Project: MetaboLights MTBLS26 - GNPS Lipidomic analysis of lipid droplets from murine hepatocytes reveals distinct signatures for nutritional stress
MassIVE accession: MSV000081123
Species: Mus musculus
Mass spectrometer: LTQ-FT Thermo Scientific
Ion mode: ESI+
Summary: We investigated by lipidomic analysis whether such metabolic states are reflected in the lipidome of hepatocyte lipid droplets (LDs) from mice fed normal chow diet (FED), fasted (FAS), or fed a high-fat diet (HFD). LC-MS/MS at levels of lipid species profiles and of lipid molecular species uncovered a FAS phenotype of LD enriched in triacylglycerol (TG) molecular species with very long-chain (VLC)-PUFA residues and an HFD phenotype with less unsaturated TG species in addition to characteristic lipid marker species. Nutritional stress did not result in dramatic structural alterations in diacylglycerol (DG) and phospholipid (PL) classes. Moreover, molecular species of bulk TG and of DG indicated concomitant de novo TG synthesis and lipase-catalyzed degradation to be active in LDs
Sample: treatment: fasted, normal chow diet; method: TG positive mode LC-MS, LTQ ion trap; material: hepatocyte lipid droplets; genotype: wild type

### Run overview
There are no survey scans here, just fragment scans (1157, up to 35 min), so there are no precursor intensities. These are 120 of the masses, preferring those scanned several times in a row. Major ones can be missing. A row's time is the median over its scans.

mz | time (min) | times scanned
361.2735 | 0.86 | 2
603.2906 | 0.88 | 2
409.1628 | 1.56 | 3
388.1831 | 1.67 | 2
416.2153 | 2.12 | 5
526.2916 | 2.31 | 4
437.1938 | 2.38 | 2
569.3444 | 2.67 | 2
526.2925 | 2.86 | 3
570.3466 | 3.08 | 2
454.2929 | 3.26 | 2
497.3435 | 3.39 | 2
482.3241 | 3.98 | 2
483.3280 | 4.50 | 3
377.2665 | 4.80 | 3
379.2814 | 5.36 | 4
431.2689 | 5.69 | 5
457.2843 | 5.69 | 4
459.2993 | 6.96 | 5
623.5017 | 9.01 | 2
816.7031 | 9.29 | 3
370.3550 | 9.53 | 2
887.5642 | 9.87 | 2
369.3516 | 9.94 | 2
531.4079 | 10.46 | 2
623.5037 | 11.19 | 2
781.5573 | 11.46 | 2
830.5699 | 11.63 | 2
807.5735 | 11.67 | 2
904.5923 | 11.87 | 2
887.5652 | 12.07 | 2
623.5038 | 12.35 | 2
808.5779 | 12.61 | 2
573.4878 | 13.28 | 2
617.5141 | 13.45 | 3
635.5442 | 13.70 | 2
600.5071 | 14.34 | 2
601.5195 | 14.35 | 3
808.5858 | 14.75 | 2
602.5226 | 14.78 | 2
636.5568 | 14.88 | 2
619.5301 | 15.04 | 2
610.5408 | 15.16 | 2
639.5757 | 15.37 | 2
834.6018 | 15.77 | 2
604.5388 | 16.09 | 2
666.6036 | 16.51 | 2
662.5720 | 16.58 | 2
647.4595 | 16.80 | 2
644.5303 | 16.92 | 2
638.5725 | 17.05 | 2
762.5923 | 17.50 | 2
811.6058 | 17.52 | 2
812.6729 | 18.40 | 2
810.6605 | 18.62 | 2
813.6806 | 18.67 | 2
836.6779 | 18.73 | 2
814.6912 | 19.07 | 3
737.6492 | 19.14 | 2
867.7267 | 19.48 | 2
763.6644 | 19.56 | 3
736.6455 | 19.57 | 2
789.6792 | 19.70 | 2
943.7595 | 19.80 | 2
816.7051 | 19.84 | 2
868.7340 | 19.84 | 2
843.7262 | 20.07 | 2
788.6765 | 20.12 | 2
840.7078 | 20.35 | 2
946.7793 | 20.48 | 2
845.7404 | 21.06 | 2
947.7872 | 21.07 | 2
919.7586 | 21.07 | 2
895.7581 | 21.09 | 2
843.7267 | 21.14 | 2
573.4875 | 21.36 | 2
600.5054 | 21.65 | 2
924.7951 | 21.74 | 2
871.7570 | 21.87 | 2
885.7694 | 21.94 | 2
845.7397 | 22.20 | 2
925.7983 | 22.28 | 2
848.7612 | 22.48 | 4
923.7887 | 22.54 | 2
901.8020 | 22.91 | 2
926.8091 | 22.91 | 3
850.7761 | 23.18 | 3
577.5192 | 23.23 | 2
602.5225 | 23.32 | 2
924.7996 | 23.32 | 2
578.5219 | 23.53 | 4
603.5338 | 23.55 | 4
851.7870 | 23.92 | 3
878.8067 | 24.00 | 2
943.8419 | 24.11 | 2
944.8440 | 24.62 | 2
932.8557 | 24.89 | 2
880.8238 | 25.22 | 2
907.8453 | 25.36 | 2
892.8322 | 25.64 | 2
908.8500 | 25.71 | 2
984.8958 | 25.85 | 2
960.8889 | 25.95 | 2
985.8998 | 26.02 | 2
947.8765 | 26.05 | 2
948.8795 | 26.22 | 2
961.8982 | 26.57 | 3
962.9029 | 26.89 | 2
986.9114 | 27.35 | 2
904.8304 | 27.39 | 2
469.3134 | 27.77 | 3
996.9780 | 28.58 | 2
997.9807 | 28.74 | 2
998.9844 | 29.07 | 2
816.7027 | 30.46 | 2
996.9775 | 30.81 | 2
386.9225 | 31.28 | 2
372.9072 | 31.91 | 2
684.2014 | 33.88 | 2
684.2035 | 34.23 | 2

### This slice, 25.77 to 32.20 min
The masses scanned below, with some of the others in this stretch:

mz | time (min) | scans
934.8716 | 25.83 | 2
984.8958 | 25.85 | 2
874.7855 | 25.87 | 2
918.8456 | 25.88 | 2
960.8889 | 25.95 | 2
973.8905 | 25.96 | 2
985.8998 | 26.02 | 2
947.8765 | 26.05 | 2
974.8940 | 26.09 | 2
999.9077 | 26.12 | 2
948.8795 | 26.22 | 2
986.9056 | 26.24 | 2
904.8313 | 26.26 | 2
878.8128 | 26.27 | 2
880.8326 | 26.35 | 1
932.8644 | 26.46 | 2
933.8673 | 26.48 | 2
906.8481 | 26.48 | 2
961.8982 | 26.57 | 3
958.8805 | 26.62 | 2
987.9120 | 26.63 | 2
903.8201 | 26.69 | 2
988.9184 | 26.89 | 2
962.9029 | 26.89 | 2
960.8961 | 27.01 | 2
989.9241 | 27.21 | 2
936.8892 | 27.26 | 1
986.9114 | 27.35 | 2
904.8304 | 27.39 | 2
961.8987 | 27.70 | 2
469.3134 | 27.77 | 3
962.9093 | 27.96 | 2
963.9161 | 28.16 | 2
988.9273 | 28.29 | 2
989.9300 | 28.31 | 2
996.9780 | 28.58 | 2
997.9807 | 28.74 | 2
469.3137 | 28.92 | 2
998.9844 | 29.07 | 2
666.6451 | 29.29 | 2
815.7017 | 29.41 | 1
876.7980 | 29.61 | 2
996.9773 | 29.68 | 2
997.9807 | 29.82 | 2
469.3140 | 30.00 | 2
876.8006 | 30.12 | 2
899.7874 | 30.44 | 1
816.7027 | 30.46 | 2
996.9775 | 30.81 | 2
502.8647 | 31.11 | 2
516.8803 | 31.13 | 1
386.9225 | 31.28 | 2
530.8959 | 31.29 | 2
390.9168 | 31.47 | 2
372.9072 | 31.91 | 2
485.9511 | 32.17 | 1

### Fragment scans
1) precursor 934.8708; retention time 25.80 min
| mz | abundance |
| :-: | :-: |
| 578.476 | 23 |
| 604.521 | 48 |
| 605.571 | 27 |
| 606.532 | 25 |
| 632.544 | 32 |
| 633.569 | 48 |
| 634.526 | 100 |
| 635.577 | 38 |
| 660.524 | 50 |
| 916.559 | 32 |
Tentative composition C59H114NO6+. The selected precursor is its M+2 isotope peak.

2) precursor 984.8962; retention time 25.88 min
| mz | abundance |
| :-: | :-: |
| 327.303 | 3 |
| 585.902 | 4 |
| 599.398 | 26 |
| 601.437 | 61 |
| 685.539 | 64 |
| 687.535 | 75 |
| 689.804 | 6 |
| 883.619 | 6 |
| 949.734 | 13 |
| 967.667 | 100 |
Tentative composition C63H118NO6+. Some main peaks are unassigned, so the spectrum may be mixed.

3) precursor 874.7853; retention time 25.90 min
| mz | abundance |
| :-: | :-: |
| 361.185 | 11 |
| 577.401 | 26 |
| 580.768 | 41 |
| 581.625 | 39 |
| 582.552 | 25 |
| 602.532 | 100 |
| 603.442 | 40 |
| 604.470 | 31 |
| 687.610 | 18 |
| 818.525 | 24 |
Tentative composition C55H104NO6+.
Peaks: 581.625 C39H81O2+; 602.532 C35H72NO6+

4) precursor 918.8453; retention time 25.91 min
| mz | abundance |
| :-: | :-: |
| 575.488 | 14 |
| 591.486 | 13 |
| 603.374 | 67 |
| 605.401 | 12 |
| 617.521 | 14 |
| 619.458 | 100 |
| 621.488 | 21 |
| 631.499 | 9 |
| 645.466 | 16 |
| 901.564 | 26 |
Tentative composition C58H112NO6+. This scan alone may not settle the call. Some main peaks are unassigned, so the spectrum may be mixed.

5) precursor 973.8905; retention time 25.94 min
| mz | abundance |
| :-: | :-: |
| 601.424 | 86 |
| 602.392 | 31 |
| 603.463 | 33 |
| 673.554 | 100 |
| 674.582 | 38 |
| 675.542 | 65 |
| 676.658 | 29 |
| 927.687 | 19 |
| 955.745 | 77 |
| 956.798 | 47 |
Tentative composition C61H117N2O6+. This ion alone may not settle the call. Some main peaks are unassigned, so the spectrum may be mixed.

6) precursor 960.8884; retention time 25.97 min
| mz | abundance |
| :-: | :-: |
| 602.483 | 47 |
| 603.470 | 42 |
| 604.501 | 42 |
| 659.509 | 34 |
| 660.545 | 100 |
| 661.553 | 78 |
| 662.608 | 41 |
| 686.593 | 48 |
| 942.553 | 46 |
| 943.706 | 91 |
Tentative composition C61H118NO6+. This scan alone may not settle the call. Some main peaks are unassigned, so the spectrum may be mixed.

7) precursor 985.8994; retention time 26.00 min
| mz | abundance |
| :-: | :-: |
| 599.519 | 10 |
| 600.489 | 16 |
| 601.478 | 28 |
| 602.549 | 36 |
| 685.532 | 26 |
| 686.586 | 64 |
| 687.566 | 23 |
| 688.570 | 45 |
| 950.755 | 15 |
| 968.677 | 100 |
Tentative composition C63H118NO6+. The selected precursor is its M+1 isotope peak.

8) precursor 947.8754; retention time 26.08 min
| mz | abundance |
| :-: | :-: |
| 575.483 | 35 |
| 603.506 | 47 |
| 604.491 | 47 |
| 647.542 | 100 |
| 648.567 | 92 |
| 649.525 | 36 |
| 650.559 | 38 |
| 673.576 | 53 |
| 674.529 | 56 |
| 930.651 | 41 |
Tentative composition C59H115N2O6+. This ion alone may not settle the call. Some main peaks are unassigned, so the spectrum may be mixed.

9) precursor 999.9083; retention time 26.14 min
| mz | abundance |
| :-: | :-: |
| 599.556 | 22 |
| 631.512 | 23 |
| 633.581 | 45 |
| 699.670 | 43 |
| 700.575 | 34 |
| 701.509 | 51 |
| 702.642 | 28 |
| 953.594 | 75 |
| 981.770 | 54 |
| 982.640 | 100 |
Tentative composition C63H119N2O6+. This ion alone may not settle the call. Some main peaks are unassigned, so the spectrum may be mixed.

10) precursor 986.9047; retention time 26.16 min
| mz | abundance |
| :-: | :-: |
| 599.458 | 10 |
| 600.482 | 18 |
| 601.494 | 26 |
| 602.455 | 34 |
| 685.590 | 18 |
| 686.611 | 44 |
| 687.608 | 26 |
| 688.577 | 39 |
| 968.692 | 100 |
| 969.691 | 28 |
Tentative composition C63H120NO6+. This scan alone may not settle the call. Some main peaks are unassigned, so the spectrum may be mixed.

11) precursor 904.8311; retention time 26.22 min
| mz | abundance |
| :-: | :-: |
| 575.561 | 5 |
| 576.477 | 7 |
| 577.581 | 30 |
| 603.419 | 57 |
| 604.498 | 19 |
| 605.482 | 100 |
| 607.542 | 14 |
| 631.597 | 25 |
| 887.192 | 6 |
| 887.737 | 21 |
Tentative composition C57H110NO6+. This scan alone may not settle the call. Some main peaks are unassigned, so the spectrum may be mixed.

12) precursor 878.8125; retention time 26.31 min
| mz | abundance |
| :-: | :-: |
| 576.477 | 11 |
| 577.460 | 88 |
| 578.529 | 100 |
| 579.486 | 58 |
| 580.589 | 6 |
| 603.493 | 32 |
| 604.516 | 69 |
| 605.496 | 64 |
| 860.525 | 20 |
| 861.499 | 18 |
Tentative composition C55H108NO6+. Some main peaks are unassigned, so the spectrum may be mixed.

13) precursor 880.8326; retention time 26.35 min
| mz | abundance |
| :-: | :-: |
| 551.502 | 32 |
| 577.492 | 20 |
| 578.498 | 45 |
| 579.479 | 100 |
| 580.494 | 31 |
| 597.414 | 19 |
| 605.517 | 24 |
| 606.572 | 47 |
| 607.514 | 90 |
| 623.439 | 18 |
Tentative composition C55H110NO6+. Some main peaks are unassigned, so the spectrum may be mixed.

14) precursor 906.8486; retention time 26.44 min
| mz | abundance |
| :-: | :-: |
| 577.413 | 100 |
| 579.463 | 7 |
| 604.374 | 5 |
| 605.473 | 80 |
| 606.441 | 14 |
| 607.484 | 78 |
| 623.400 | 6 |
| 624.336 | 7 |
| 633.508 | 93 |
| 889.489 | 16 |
Tentative composition C57H112NO6+. This scan alone may not settle the call. Some main peaks are unassigned, so the spectrum may be mixed.

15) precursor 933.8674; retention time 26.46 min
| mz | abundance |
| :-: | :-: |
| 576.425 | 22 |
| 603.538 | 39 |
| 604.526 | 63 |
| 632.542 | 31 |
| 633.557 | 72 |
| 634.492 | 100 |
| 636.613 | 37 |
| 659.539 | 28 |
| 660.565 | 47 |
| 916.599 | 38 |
Tentative composition C59H114NO6+. The selected precursor is its M+1 isotope peak.

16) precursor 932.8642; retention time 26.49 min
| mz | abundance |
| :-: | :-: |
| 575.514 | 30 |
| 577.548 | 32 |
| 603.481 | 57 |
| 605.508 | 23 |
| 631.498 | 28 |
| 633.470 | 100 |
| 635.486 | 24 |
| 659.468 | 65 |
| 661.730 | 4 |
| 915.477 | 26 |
Tentative composition C59H114NO6+. Some main peaks are unassigned, so the spectrum may be mixed.

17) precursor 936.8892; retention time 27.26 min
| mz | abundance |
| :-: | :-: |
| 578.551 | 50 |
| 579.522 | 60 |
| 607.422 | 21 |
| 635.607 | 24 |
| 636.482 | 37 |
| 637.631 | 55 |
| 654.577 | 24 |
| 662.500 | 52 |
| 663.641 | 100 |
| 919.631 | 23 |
Tentative composition C59H118NO6+.

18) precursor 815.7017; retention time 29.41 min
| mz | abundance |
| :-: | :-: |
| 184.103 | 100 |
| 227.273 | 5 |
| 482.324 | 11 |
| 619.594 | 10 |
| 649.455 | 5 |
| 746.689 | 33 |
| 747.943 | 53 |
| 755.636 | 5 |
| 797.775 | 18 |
A weak lead: SM 42:1;O2, C47H96N2O6P, [M]+.

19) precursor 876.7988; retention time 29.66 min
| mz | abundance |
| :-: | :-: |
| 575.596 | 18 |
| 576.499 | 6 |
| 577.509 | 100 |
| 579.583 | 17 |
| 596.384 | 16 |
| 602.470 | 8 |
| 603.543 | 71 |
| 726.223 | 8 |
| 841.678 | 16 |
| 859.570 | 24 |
Ion formula C55H106NO6+; adduct and structure open. Class: Glycerolipids.
Peaks: 576.499 C36H66NO4+

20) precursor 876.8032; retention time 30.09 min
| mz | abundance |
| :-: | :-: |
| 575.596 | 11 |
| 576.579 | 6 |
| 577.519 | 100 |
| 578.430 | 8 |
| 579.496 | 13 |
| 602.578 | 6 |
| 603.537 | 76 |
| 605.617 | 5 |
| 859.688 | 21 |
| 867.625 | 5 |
Ion C55H106NO6+, likely [M+NH4]+ of C55H102O6; structure open. Class: Glycerolipids.
Peaks: 577.519 C37H69O4+; 579.496 C36H67O5+; 603.537 C39H71O4+

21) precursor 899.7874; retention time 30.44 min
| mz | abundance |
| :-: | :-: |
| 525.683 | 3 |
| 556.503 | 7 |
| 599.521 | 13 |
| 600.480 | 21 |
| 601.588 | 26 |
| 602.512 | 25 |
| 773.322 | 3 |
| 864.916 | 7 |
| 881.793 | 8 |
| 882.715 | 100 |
Tentative composition C57H104NO6+. The selected precursor is its M+1 isotope peak.

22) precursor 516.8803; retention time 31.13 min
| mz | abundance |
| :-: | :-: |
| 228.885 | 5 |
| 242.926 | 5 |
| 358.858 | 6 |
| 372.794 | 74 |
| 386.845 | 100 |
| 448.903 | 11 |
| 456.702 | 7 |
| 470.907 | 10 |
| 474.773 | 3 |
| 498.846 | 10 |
Reads as inorganic or metal-containing ion.

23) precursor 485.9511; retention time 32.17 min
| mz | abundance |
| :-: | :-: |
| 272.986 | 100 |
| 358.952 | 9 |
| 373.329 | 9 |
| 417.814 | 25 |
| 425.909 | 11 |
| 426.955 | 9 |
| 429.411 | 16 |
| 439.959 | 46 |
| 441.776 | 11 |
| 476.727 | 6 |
Reads as inorganic or metal-containing ion.

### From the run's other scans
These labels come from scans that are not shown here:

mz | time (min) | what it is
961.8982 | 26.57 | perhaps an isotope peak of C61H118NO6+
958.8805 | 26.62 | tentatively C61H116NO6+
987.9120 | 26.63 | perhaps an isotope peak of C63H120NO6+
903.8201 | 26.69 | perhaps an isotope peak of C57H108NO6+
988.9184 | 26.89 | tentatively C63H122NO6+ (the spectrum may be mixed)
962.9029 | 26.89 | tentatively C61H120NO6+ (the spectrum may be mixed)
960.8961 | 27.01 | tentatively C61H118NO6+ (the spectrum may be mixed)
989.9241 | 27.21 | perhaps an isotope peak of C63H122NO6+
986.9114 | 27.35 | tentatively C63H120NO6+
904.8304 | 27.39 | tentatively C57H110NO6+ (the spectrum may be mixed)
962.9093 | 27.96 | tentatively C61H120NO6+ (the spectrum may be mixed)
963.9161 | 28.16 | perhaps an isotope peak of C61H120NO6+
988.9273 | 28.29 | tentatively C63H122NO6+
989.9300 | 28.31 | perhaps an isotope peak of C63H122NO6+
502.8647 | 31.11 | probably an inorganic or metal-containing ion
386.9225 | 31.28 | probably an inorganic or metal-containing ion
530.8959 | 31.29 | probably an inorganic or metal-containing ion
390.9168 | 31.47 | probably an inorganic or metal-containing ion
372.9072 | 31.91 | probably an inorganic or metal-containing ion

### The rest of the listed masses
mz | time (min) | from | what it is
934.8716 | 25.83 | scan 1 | perhaps an isotope peak of C59H114NO6+
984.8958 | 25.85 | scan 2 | tentatively C63H118NO6+ (the spectrum may be mixed)
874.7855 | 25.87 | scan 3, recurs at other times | tentatively C55H104NO6+ (perhaps background, or a peak's tail)
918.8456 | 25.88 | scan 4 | tentatively C58H112NO6+ (the spectrum may be mixed)
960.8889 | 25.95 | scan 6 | tentatively C61H118NO6+ (the spectrum may be mixed)
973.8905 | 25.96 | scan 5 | tentatively C61H117N2O6+ (the spectrum may be mixed)
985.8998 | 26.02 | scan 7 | perhaps an isotope peak of C63H118NO6+
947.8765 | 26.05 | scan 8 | tentatively C59H115N2O6+ (the spectrum may be mixed)
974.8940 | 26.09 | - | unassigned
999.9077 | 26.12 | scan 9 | tentatively C63H119N2O6+ (the spectrum may be mixed)
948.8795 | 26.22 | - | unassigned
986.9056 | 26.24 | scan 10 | tentatively C63H120NO6+ (the spectrum may be mixed)
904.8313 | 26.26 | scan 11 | tentatively C57H110NO6+ (the spectrum may be mixed)
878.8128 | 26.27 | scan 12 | tentatively C55H108NO6+ (the spectrum may be mixed)
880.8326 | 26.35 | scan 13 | tentatively C55H110NO6+ (the spectrum may be mixed)
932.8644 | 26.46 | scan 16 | tentatively C59H114NO6+ (the spectrum may be mixed)
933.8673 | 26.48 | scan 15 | perhaps an isotope peak of C59H114NO6+
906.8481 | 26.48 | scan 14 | tentatively C57H112NO6+ (the spectrum may be mixed)
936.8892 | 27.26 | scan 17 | tentatively C59H118NO6+
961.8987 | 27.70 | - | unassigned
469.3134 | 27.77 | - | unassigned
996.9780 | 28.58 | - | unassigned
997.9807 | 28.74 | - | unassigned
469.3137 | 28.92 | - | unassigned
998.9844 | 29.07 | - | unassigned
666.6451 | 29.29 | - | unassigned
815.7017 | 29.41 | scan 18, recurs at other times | tentatively SM 42:1;O2, C47H96N2O6P [M]+ (perhaps background, or a peak's tail)
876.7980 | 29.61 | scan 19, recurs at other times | C55H106NO6+ (perhaps background, or a peak's tail)
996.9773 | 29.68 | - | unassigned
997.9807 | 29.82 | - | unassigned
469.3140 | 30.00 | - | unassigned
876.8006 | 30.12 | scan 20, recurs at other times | probably C55H102O6 [M+NH4]+ (perhaps background, or a peak's tail)
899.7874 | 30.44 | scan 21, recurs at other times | perhaps an isotope peak of C57H104NO6+ (perhaps background, or a peak's tail)
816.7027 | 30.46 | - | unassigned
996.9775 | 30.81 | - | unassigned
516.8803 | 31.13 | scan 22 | probably an inorganic or metal-containing ion
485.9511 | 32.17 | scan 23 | probably an inorganic or metal-containing ion